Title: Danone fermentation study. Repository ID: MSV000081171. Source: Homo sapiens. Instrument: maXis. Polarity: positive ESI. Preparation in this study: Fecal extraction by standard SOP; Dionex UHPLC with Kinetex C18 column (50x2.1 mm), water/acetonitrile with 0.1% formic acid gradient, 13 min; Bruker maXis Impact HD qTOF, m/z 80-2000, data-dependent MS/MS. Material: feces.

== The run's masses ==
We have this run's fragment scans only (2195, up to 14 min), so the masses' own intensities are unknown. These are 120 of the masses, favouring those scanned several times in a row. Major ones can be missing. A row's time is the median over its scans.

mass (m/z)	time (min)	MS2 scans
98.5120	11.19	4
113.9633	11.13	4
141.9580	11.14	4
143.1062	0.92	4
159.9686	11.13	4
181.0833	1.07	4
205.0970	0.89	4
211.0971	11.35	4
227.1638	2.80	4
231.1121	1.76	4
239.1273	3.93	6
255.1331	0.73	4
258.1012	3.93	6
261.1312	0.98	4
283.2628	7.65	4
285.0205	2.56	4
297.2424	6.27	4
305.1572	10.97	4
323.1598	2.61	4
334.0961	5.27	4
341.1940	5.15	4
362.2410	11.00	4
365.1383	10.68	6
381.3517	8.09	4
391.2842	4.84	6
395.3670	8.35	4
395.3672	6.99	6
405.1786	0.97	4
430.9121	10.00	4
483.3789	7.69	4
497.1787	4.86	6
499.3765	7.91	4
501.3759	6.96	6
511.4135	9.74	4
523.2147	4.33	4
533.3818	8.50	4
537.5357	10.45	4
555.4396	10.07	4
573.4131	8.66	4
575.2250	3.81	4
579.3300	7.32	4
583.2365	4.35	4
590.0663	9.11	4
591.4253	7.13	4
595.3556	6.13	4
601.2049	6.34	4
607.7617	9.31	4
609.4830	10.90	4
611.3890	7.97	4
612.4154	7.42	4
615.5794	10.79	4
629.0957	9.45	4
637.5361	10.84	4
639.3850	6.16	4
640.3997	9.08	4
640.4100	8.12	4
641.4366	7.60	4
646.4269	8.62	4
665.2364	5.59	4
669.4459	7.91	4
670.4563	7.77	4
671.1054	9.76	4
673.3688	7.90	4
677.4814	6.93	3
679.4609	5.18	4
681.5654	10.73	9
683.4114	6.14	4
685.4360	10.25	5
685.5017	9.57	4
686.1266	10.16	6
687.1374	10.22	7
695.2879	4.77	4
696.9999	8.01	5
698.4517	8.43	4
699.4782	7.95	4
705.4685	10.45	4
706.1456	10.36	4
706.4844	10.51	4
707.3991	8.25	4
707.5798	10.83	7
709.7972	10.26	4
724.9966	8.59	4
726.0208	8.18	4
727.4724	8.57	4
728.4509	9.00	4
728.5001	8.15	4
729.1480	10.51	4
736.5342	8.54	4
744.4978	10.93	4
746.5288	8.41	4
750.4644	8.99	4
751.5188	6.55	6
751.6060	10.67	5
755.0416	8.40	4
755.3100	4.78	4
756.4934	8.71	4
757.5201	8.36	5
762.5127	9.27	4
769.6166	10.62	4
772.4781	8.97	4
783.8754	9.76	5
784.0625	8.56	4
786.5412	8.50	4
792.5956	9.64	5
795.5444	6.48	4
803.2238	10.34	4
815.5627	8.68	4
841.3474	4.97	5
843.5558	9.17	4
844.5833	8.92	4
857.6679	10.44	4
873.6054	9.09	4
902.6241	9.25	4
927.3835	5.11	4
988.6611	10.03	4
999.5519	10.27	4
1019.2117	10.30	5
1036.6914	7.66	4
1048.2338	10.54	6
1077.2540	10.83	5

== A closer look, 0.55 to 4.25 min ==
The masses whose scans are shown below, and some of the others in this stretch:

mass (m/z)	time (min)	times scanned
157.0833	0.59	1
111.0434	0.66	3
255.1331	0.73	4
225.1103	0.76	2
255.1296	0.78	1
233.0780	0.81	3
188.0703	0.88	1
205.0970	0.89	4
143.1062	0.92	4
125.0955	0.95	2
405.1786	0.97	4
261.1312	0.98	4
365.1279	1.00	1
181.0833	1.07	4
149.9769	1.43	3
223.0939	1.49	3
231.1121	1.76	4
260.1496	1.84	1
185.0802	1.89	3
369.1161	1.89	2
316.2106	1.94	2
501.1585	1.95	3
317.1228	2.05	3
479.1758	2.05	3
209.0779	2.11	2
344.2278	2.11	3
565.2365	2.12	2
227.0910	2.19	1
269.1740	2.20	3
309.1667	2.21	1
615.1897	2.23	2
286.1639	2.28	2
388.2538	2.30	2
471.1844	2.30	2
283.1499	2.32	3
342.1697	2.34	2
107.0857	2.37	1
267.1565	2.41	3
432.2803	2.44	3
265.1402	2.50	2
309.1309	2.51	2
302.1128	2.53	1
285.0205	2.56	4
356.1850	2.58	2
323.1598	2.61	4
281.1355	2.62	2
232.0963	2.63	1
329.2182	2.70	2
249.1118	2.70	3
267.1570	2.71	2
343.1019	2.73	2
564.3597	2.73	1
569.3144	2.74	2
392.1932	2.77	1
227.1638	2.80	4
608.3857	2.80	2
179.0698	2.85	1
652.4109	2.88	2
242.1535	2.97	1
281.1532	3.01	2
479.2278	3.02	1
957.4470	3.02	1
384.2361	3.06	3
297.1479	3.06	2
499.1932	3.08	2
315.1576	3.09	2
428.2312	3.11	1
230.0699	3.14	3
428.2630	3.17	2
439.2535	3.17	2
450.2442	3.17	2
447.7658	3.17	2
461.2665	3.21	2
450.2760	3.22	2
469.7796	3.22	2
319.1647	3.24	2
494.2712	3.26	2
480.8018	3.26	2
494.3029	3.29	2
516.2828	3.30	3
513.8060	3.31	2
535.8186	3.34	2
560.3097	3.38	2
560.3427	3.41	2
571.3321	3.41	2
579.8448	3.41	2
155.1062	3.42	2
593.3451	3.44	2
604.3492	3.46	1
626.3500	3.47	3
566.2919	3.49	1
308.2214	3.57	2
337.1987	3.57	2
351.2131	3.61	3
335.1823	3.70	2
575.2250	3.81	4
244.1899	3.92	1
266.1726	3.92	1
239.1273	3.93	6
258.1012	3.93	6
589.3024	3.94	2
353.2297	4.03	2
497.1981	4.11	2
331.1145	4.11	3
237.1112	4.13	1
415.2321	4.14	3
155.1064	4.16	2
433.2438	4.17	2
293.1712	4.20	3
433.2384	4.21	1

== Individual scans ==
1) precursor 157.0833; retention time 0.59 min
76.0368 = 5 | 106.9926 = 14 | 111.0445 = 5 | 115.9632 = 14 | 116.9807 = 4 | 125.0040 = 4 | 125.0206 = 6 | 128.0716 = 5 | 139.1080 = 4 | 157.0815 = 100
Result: Low-mass fragments fit 111.0445 C6H7O2+. No confident formula. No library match.

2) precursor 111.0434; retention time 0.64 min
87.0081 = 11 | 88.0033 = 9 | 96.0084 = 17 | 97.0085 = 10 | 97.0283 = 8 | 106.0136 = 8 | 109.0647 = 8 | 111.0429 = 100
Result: Ion formula probably C6H7O2+. A better scan would help confirm this.

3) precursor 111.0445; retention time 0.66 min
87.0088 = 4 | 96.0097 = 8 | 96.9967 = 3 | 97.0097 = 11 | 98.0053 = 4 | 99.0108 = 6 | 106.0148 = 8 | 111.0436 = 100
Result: Ion formula probably C6H7O2+. A better scan would help confirm this.

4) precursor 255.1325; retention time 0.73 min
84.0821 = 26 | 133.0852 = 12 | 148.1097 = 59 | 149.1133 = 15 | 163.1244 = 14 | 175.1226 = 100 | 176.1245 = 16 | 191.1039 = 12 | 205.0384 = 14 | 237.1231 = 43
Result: [M+H]+ of C12H18N2O4; probably pyrraline, NC(CCCCn1c(C=O)ccc1CO)C(=O)O or a near isomer. Estimated probability 0.75.
Peaks: 237.1231: C12H17N2O3+ (H2O lost); 175.1226: C11H15N2+ (CH4O4 lost); 133.0852: C6H13O3+
Ranked candidates for C12H18N2O4 [M+H]+: pyrraline, NC(CCCCn1c(C=O)ccc1CO)C(=O)O (43%); not listed (57%)

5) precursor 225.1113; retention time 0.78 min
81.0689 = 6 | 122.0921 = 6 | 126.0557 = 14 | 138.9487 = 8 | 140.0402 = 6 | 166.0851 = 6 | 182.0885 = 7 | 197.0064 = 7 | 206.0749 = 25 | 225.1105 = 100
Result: Low-mass fragments fit 81.0689 C6H9+. No confident formula. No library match.

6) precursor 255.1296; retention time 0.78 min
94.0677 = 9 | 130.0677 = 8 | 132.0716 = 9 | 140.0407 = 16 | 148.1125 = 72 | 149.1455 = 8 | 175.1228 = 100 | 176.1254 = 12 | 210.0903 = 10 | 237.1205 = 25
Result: Low-mass fragments fit 148.1125 C10H14N+. No confident formula. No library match.

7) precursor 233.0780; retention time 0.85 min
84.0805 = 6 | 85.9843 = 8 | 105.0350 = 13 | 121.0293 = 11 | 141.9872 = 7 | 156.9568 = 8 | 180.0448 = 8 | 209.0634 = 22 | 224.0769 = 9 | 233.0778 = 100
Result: Low-mass fragments fit 84.0805 C5H10N+. No confident formula. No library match.

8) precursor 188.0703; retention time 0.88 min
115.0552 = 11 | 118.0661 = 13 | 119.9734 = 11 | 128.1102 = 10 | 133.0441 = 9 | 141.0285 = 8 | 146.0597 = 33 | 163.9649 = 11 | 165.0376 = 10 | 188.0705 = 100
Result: Ion formula C11H10NO2+; adduct and structure open.

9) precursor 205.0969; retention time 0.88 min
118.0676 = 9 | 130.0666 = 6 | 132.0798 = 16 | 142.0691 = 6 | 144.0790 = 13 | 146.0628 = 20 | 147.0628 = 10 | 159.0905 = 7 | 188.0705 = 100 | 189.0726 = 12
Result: Likely Tryptophan, NC(Cc1c[nH]c2ccccc12)C(=O)O (C11H12N2O2, [M+H]+). Estimated probability 0.87. Class: Indoles and derivatives. A better scan would help confirm this.
Peaks: 188.0705: C11H10NO2+ (NH3 lost); 159.0905: C10H11N2+ tryptophan immonium; 132.0798: C9H10N+ (C2H3NO2 lost)
Ranked candidates for C11H12N2O2 [M+H]+: Tryptophan, NC(Cc1c[nH]c2ccccc12)C(=O)O (87%); not listed (13%)

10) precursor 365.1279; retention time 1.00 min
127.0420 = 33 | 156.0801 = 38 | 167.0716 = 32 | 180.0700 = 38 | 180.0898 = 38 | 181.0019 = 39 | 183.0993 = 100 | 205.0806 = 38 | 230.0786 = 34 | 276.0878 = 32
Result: Low-mass fragments fit 156.0801 C11H10N+. No confident formula. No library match.

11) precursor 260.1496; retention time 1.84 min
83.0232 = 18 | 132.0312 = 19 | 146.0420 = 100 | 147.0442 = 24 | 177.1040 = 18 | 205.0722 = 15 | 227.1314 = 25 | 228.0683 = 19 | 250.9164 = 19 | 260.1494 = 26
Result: Ion formula probably C12H22NO5+. A better scan would help confirm this. Some main peaks are unassigned, so the spectrum may be mixed.

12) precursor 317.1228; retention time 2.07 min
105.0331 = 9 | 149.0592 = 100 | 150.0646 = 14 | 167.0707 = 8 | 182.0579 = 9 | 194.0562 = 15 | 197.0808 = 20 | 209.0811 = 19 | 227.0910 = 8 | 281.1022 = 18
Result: Ion formula C14H21O8+; adduct and structure open. May be an in-source fragment. Estimated probability 0.98.
Peaks: 281.1022: C14H17O6+ (2 H2O lost); 227.0910: C11H15O5+ (C3H6O3 lost); 209.0811: C11H13O4+; 197.0808: C10H13O4+; 194.0562: C10H10O4+•; 167.0707: C9H11O3+; 149.0592: C9H9O2+; 105.0331: C7H5O+

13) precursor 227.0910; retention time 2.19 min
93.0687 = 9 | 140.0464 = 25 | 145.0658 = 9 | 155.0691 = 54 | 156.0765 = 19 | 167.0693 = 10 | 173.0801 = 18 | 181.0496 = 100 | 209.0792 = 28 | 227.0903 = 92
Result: C11H15O5+; most likely C11H14O5 as [M+H]+. No structure assigned. Estimated probability 0.94.
Peaks: 227.0903: precursor; 181.0496: C9H9O4+ (C2H6O lost); 173.0801: C8H13O4+ (C3H2O lost); 167.0693: C9H11O3+ (C2H4O2 lost); 155.0691: C8H11O3+ (C3H4O2 lost); 140.0464: C7H8O3+•
Ranked candidates for C11H14O5 [M+H]+: COc1cc(C(=O)CCO)cc(OC)c1O (33%); 3-hydroxy-1-(2-hydroxy-4,5-dimethoxyphenyl)propan-1-one, COc1cc(O)c(C(=O)CCO)cc1OC (15%); 3-hydroxy-1-(3-hydroxy-4,5-dimethoxyphenyl)propan-1-one, COc1cc(C(=O)CCO)cc(O)c1OC (6%); 3-hydroxy-1-(2-hydroxy-4,6-dimethoxyphenyl)propan-1-one, COc1cc(O)c(C(=O)CCO)c(OC)c1 (3%); not listed (43%)

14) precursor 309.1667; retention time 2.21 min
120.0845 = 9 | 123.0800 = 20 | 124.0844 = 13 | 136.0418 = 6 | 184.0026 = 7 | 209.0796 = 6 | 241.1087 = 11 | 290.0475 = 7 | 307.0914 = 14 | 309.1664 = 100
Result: No confident formula. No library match.

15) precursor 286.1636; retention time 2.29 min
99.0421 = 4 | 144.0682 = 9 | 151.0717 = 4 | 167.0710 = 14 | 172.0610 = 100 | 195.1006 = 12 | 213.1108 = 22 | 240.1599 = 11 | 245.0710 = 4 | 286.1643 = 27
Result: Ion formula C14H24NO5+; adduct and structure open. Estimated probability 0.94. Class: Carboxylic acids and derivatives.
Peaks: 286.1643: precursor; 240.1599: C13H22NO3+ (CH2O2 lost); 213.1108: C11H17O4+ (C3H7NO lost); 195.1006: C11H15O3+ (C3H9NO2 lost); 172.0610: C7H10NO4+; 167.0710: C9H11O3+

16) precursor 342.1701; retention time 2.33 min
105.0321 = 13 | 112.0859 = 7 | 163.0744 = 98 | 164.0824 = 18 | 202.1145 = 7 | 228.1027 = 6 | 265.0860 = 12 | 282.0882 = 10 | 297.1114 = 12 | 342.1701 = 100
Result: Ion formula C20H24NO4+; adduct and structure open. Estimated probability 0.98.
Peaks: 342.1701: precursor; 297.1114: C18H17O4+ (C2H7N lost); 282.0882: C17H14O4+•; 265.0860: C17H13O3+; 228.1027: C14H14NO2+; 164.0824: C10H12O2+•; 163.0744: C10H11O2+

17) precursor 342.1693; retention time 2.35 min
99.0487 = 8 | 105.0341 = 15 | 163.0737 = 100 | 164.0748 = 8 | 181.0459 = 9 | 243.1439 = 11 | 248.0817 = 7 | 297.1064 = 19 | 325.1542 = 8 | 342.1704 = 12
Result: Ion formula probably C20H24NO4+. Some main peaks are unassigned, so the spectrum may be mixed.

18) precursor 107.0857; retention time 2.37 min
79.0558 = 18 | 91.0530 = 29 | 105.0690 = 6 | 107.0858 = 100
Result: Ion formula C8H11+; adduct and structure open. A better scan would help confirm this.

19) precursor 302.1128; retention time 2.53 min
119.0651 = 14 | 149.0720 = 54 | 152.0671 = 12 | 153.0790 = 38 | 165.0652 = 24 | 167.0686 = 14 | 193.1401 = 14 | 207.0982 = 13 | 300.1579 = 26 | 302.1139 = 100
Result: Ion formula C15H16N3O4+; adduct and structure open. A better scan would help confirm this.

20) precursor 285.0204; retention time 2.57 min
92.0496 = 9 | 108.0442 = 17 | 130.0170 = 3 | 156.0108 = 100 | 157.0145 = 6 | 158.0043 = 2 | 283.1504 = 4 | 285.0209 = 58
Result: Sulfachloropyridazine, Nc1ccc(S(=O)(=O)Nc2ccc(Cl)nn2)cc1; C10H9ClN4O2S, [M+H]+. No standard was run. Estimated probability 0.91.
Peaks: 285.0209: precursor; 156.0108: C6H6NO2S+; 108.0442: C6H6NO+; 92.0496: C6H6N+
Ranked candidates for C10H9ClN4O2S [M+H]+: Sulfachloropyridazine, Nc1ccc(S(=O)(=O)Nc2ccc(Cl)nn2)cc1 (91%); Sulfaclozine, Nc1ccc(S(=O)(=O)Nc2cncc(Cl)n2)cc1 (4%); not listed (5%)

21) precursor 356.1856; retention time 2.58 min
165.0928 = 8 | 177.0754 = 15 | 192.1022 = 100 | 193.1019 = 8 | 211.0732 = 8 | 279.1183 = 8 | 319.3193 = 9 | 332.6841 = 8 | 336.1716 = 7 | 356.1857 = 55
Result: Ion formula C21H26NO4+; adduct and structure open. Estimated probability 1.00. Class: Protoberberine alkaloids and derivatives.
Peaks: 356.1857: precursor; 193.1019: C15H13+; 192.1022: C11H14NO2+

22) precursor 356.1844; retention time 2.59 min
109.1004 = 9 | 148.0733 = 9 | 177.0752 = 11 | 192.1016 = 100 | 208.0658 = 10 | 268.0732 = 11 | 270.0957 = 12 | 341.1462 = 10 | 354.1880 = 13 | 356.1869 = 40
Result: Ion formula probably C21H26NO4+. Estimated probability 0.86.
Peaks: 356.1869: precursor; 268.0732: C16H12O4+•; 192.1016: C11H14NO2+; 109.1004: C8H13+

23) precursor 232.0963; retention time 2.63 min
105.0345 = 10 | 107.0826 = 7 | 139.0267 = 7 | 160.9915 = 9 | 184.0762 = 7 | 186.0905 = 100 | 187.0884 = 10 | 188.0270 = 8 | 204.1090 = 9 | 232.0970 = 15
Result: Ion formula C13H14NO3+; adduct and structure open. Estimated probability 0.93.
Peaks: 232.0970: precursor; 186.0905: C12H12NO+ (CH2O2 lost); 184.0762: C12H10NO+ (CH4O2 lost)

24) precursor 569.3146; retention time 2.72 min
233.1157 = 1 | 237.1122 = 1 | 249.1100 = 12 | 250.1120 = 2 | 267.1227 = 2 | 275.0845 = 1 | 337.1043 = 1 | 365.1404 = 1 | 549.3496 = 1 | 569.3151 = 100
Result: Likely dodecaethylene glycol, OCCOCCOCCOCCOCCOCCOCCOCCOCCOCCOCCOCCO (C24H50O13, [M+Na]+). This ion alone may not settle the call. Estimated probability 0.74.
Peaks: 569.3151: precursor; 365.1404: C13H26NaO10+; 267.1227: C14H19O5+; 237.1122: C13H17O4+

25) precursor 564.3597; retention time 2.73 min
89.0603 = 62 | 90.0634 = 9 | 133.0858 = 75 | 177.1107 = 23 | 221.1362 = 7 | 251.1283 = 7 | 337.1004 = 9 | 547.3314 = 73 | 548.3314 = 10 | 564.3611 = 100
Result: Comes out with scan 24, and together they fit one molecule, C24H50O13, as [M+Na]+ there and [M+NH4]+ here. Level 3: C24H50O13 | [M+NH4]+ | dodecaethylene glycol or isomer | C(COCCOCCOCCOCCOCCOCCO)OCCOCCOCCOCCOCCO.
Peaks: 564.3611: precursor; 547.3314: C24H51O13+ (NH3 lost); 133.0858: C6H13O3+; 89.0603: C4H9O2+

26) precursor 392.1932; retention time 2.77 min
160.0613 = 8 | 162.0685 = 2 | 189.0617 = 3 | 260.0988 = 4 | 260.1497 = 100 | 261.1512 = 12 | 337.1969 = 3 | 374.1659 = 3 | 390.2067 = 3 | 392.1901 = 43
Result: C18H26N5O5+; most likely C18H25N5O5 as [M+H]+. No structure assigned. Estimated probability 0.94.
Peaks: 392.1901: precursor; 260.1497: C13H18N5O+; 160.0613: C7H6N5+
Ranked candidates for C18H25N5O5 [M+H]+: CCCCCC(O)c1cnc2c3ncn(C4OC(CO)C(O)C4O)c3ncn12 (in silico) (19%); CCCCCC(O)C#Cc1nc(N)c2ncn(C3OC(CO)C(O)C3O)c2n1 (12%); not listed (69%)

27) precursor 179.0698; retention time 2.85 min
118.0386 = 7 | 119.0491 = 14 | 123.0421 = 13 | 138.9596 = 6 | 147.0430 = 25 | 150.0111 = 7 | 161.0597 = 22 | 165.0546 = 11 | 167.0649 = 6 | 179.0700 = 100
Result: C10H11O3+; most likely C10H10O3 as [M+H]+. No structure assigned. Estimated probability 0.91.
Peaks: 179.0700: precursor; 165.0546: C9H9O3+ (CH2 lost); 161.0597: C10H9O2+ (H2O lost); 147.0430: C9H7O2+ (CH4O lost); 119.0491: C8H7O+ (C2H4O2 lost)
Ranked candidates for C10H10O3 [M+H]+: Methyl 4-hydroxycinnamate, COC(=O)C=Cc1ccc(O)cc1 (19%); 3-(3-hydroxy-4-methoxyphenyl)prop-2-enal, COc1ccc(C=CC=O)cc1O (8%); 3-(2-hydroxy-3-methoxyphenyl)prop-2-enal, COc1cccc(C=CC=O)c1O (6%); Coniferyl aldehyde, COc1cc(C=CC=O)ccc1O (5%); not listed (62%)

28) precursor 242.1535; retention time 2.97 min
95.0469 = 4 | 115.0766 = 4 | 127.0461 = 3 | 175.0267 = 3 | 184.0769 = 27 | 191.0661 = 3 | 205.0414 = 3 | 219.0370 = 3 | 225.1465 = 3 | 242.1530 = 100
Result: No confident formula. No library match.

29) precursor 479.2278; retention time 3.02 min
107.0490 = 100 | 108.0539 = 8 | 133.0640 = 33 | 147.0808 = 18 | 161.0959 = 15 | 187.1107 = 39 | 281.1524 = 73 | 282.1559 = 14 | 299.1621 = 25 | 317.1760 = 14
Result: [M+H]+ of C25H34O9; a weak lead is OCC1OC(OC(CCc2ccc(O)cc2)CC(O)CCc2ccc(O)cc2)C(O)C(O)C1O or something close to it. Estimated probability 0.52.
Peaks: 317.1760: C19H25O4+; 299.1621: C19H23O3+; 281.1524: C19H21O2+; 187.1107: C13H15O+; 161.0959: C11H13O+; 147.0808: C10H11O+; 133.0640: C9H9O+; 107.0490: C7H7O+
Ranked candidates for C25H34O9 [M+H]+: OCC1OC(OC(CCc2ccc(O)cc2)CC(O)CCc2ccc(O)cc2)C(O)C(O)C1O (32%); OCC1OC(OC(CCc2ccc(O)cc2)C(O)CCCc2ccc(O)cc2)C(O)C(O)C1O (4%); not listed (64%)

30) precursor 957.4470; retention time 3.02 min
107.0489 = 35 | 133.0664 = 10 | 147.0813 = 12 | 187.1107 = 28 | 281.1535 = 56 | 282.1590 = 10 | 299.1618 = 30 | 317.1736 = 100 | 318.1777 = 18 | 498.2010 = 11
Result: Elutes with scan 29, and together they fit one molecule, C25H34O9, as [M+H]+ there and [2M+H]+ here. That would make the ion C50H69O18+.
Peaks: 498.2010: C31H30O6+•; 317.1736: C19H25O4+; 281.1535: C19H21O2+; 187.1107: C13H15O+; 107.0489: C7H7O+

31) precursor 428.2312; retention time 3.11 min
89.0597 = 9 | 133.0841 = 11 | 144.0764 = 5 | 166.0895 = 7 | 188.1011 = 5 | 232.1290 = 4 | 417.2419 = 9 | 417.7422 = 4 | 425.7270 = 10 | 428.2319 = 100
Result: Low-mass fragments fit 144.0764 C5H10N3O2+, 89.0597 C4H9O2+. No confident formula. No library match.

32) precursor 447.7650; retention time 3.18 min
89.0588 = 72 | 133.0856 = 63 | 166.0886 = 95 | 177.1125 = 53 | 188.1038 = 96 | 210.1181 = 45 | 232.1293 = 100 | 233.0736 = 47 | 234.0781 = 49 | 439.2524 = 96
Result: Low-mass fragments fit 89.0588 C4H9O2+. No confident formula. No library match.

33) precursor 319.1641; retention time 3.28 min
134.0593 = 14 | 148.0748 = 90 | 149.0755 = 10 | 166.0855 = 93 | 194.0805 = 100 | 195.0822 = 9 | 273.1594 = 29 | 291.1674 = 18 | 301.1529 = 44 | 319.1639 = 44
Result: C17H23N2O4+; most likely C17H22N2O4 as [M+H]+. No structure assigned. Estimated probability 0.94.
Peaks: 319.1639: precursor; 301.1529: C17H21N2O3+ (H2O lost); 273.1594: C16H21N2O2+ (CH2O2 lost); 194.0805: C10H12NO3+; 166.0855: C9H12NO2+; 148.0748: C9H10NO+; 134.0593: C8H8NO+

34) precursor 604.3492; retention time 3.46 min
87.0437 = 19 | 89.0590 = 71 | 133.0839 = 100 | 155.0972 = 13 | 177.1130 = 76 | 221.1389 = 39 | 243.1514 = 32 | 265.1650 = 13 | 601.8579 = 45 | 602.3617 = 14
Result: Low-mass fragments fit 89.0590 C4H9O2+, 87.0437 C4H7O2+. No confident formula. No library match.

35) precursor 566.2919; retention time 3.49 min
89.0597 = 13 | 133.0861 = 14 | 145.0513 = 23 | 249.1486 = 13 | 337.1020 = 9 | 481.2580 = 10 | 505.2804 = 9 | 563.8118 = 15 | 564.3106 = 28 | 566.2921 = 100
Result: Low-mass fragments fit 133.0861 C6H13O3+, 89.0597 C4H9O2+. No confident formula. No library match.

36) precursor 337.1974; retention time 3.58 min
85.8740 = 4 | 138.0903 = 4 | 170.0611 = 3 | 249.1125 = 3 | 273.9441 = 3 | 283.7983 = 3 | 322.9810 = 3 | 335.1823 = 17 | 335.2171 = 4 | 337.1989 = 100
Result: Ion formula probably C15H25N6O3+. A better scan would help confirm this.

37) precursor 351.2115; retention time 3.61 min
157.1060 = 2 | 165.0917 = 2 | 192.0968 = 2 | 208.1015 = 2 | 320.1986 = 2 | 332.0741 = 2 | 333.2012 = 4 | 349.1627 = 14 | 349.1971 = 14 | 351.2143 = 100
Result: Losses from the precursor: H2O to 333.2012. Low-mass fragments fit 165.0917 C10H13O2+. No confident formula. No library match.

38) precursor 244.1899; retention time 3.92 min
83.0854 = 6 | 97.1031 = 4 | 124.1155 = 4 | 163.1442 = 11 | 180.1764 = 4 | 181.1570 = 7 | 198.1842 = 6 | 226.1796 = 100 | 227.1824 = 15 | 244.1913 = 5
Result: Ion formula C13H26NO3+; adduct and structure open. A better scan would help confirm this. Estimated probability 0.93.
Peaks: 244.1913: precursor; 226.1796: C13H24NO2+ (H2O lost); 198.1842: C12H24NO+ (CH2O2 lost); 83.0854: C6H11+

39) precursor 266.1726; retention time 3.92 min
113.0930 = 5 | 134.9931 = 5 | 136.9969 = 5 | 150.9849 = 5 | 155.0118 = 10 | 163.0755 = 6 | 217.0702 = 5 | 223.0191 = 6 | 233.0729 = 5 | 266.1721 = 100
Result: Ion formula C13H25NNaO3+; adduct and structure open. This ion alone may not settle the call.

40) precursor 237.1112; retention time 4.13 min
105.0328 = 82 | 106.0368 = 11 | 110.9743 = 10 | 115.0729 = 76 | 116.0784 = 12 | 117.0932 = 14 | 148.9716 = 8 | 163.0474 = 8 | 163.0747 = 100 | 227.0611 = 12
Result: C13H17O4+; most likely C13H16O4 as [M+H]+. No structure assigned. A better scan would help confirm this. Estimated probability 0.89.
Peaks: 163.0747: C10H11O2+ (C3H6O2 lost); 105.0328: C7H5O+

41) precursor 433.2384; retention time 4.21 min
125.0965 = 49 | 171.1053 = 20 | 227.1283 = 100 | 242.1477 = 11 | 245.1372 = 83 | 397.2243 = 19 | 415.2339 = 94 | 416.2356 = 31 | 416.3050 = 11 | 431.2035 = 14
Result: Low-mass fragments fit 125.0965 C8H13O+. No confident formula. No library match.

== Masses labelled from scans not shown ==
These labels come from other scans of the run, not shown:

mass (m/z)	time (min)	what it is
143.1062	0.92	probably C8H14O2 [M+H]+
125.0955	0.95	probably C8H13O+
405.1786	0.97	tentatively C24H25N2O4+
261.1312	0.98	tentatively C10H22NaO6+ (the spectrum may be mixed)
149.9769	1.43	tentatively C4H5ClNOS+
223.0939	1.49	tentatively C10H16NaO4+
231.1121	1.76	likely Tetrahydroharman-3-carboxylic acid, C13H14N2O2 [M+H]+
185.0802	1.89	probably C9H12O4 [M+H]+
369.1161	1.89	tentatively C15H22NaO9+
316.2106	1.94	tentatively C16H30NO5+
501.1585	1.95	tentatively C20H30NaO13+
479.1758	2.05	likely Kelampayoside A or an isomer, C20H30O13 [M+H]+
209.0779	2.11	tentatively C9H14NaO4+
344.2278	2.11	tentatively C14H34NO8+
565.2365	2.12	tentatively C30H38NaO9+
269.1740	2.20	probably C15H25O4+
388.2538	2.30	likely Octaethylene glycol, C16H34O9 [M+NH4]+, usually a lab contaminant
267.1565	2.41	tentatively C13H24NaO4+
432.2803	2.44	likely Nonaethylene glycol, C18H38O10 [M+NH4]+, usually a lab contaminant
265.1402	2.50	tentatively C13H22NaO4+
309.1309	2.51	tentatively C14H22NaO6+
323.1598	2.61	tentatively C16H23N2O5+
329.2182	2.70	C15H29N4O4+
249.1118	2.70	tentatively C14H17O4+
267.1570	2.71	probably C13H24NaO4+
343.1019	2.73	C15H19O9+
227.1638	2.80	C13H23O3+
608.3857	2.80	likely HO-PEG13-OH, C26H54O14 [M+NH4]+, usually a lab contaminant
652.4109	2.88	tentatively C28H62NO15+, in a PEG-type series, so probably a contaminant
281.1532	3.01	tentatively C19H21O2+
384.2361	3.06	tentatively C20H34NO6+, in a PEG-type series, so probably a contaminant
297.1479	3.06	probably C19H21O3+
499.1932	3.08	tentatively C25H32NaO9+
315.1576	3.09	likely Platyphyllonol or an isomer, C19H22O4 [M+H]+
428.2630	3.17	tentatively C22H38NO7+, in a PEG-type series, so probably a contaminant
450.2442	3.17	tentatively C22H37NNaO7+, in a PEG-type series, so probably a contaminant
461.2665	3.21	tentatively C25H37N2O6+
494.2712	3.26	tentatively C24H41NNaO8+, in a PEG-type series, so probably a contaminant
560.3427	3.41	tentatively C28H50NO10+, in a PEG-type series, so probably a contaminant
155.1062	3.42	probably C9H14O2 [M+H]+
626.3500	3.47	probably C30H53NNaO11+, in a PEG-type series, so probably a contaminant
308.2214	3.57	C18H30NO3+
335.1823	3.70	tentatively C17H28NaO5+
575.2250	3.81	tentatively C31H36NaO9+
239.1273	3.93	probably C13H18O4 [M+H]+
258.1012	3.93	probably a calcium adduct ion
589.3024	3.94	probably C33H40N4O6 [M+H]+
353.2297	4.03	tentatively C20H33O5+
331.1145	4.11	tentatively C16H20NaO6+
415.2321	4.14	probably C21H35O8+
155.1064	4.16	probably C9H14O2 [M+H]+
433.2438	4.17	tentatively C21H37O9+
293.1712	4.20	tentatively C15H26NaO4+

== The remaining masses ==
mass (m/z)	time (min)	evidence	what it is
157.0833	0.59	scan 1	unassigned
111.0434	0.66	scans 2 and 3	tentatively C6H7O2+
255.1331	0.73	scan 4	likely pyrraline or an isomer, C12H18N2O4 [M+H]+
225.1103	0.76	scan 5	unassigned
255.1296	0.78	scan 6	unassigned
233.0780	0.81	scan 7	unassigned
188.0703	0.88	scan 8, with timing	probably [M+H-NH3]+ of the molecule that gives 205.0970 (likely Tryptophan)
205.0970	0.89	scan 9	likely Tryptophan, C11H12N2O2 [M+H]+
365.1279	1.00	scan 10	unassigned
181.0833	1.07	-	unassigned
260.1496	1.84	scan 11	tentatively C12H22NO5+ (the spectrum may be mixed)
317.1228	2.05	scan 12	C14H21O8+
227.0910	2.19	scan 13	probably C11H14O5 [M+H]+
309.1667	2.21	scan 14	unassigned
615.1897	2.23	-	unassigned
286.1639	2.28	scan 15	C14H24NO5+
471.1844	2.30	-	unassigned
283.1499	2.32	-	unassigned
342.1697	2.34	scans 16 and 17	C20H24NO4+
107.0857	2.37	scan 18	probably C8H11+
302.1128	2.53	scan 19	probably C15H16N3O4+
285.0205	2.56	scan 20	Sulfachloropyridazine, C10H9ClN4O2S [M+H]+, often an added standard
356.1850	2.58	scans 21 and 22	C21H26NO4+
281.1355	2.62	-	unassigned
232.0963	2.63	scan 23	C13H14NO3+
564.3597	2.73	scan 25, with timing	probably [M+NH4]+ of the molecule that gives 569.3144 (likely dodecaethylene glycol), usually a lab contaminant
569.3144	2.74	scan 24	likely dodecaethylene glycol, C24H50O13 [M+Na]+, usually a lab contaminant
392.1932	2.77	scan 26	probably C18H25N5O5 [M+H]+
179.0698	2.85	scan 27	probably C10H10O3 [M+H]+
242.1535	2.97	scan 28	unassigned
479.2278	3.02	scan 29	tentatively OCC1OC(OC(CCc2ccc(O)cc2)CC(O)CCc2ccc(O)cc2)C(O)C(O)C1O or an isomer, C25H34O9 [M+H]+
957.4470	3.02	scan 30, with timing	probably [2M+H]+ of the molecule that gives 479.2278 (C25H34O9)
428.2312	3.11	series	probably a PEG-type polymer or detergent, one of a series 44.026 Da apart in neutral mass
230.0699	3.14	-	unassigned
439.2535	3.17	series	probably a PEG-type polymer or detergent, one of a series 44.026 Da apart in neutral mass
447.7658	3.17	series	probably a PEG-type polymer or detergent, one of a series 44.026 Da apart in neutral mass
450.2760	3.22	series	probably a PEG-type polymer or detergent, one of a series 44.026 Da apart in neutral mass
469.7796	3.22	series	probably a PEG-type polymer or detergent, one of a series 44.026 Da apart in neutral mass
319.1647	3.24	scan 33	probably C17H22N2O4 [M+H]+
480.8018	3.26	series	probably a PEG-type polymer or detergent, one of a series 44.026 Da apart in neutral mass
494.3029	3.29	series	probably a PEG-type polymer or detergent, one of a series 44.026 Da apart in neutral mass
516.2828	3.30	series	probably a PEG-type polymer or detergent, one of a series 44.026 Da apart in neutral mass
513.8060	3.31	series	probably a PEG-type polymer or detergent, one of a series 44.026 Da apart in neutral mass
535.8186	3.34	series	probably a PEG-type polymer or detergent, one of a series 44.026 Da apart in neutral mass
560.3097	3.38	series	probably a PEG-type polymer or detergent, one of a series 44.026 Da apart in neutral mass
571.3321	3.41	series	probably a PEG-type polymer or detergent, one of a series 44.026 Da apart in neutral mass
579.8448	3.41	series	probably a PEG-type polymer or detergent, one of a series 44.026 Da apart in neutral mass
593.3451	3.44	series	probably a PEG-type polymer or detergent, one of a series 44.026 Da apart in neutral mass
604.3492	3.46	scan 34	unassigned
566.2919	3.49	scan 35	unassigned
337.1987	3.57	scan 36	tentatively C15H25N6O3+
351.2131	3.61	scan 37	unassigned
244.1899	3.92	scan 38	probably C13H26NO3+
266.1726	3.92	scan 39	probably C13H25NNaO3+
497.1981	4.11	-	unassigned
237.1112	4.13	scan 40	probably C13H16O4 [M+H]+
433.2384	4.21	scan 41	unassigned

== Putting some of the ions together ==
- At 0.89 min, 2 masses probably come from one molecule, likely Tryptophan (C11H12N2O2): 205.0970 [M+H]+ and 188.0703 [M+H-NH3]+.
- At 2.74 min, 2 masses probably come from one molecule, likely dodecaethylene glycol (C24H50O13), usually a lab contaminant: 569.3144 [M+Na]+ and 564.3597 [M+NH4]+.
- At 3.02 min, 2 masses probably come from one molecule, tentatively OCC1OC(OC(CCc2ccc(O)cc2)CC(O)CCc2ccc(O)cc2)C(O)C(O)C1O or an isomer (C25H34O9): 479.2278 [M+H]+ and 957.4470 [2M+H]+.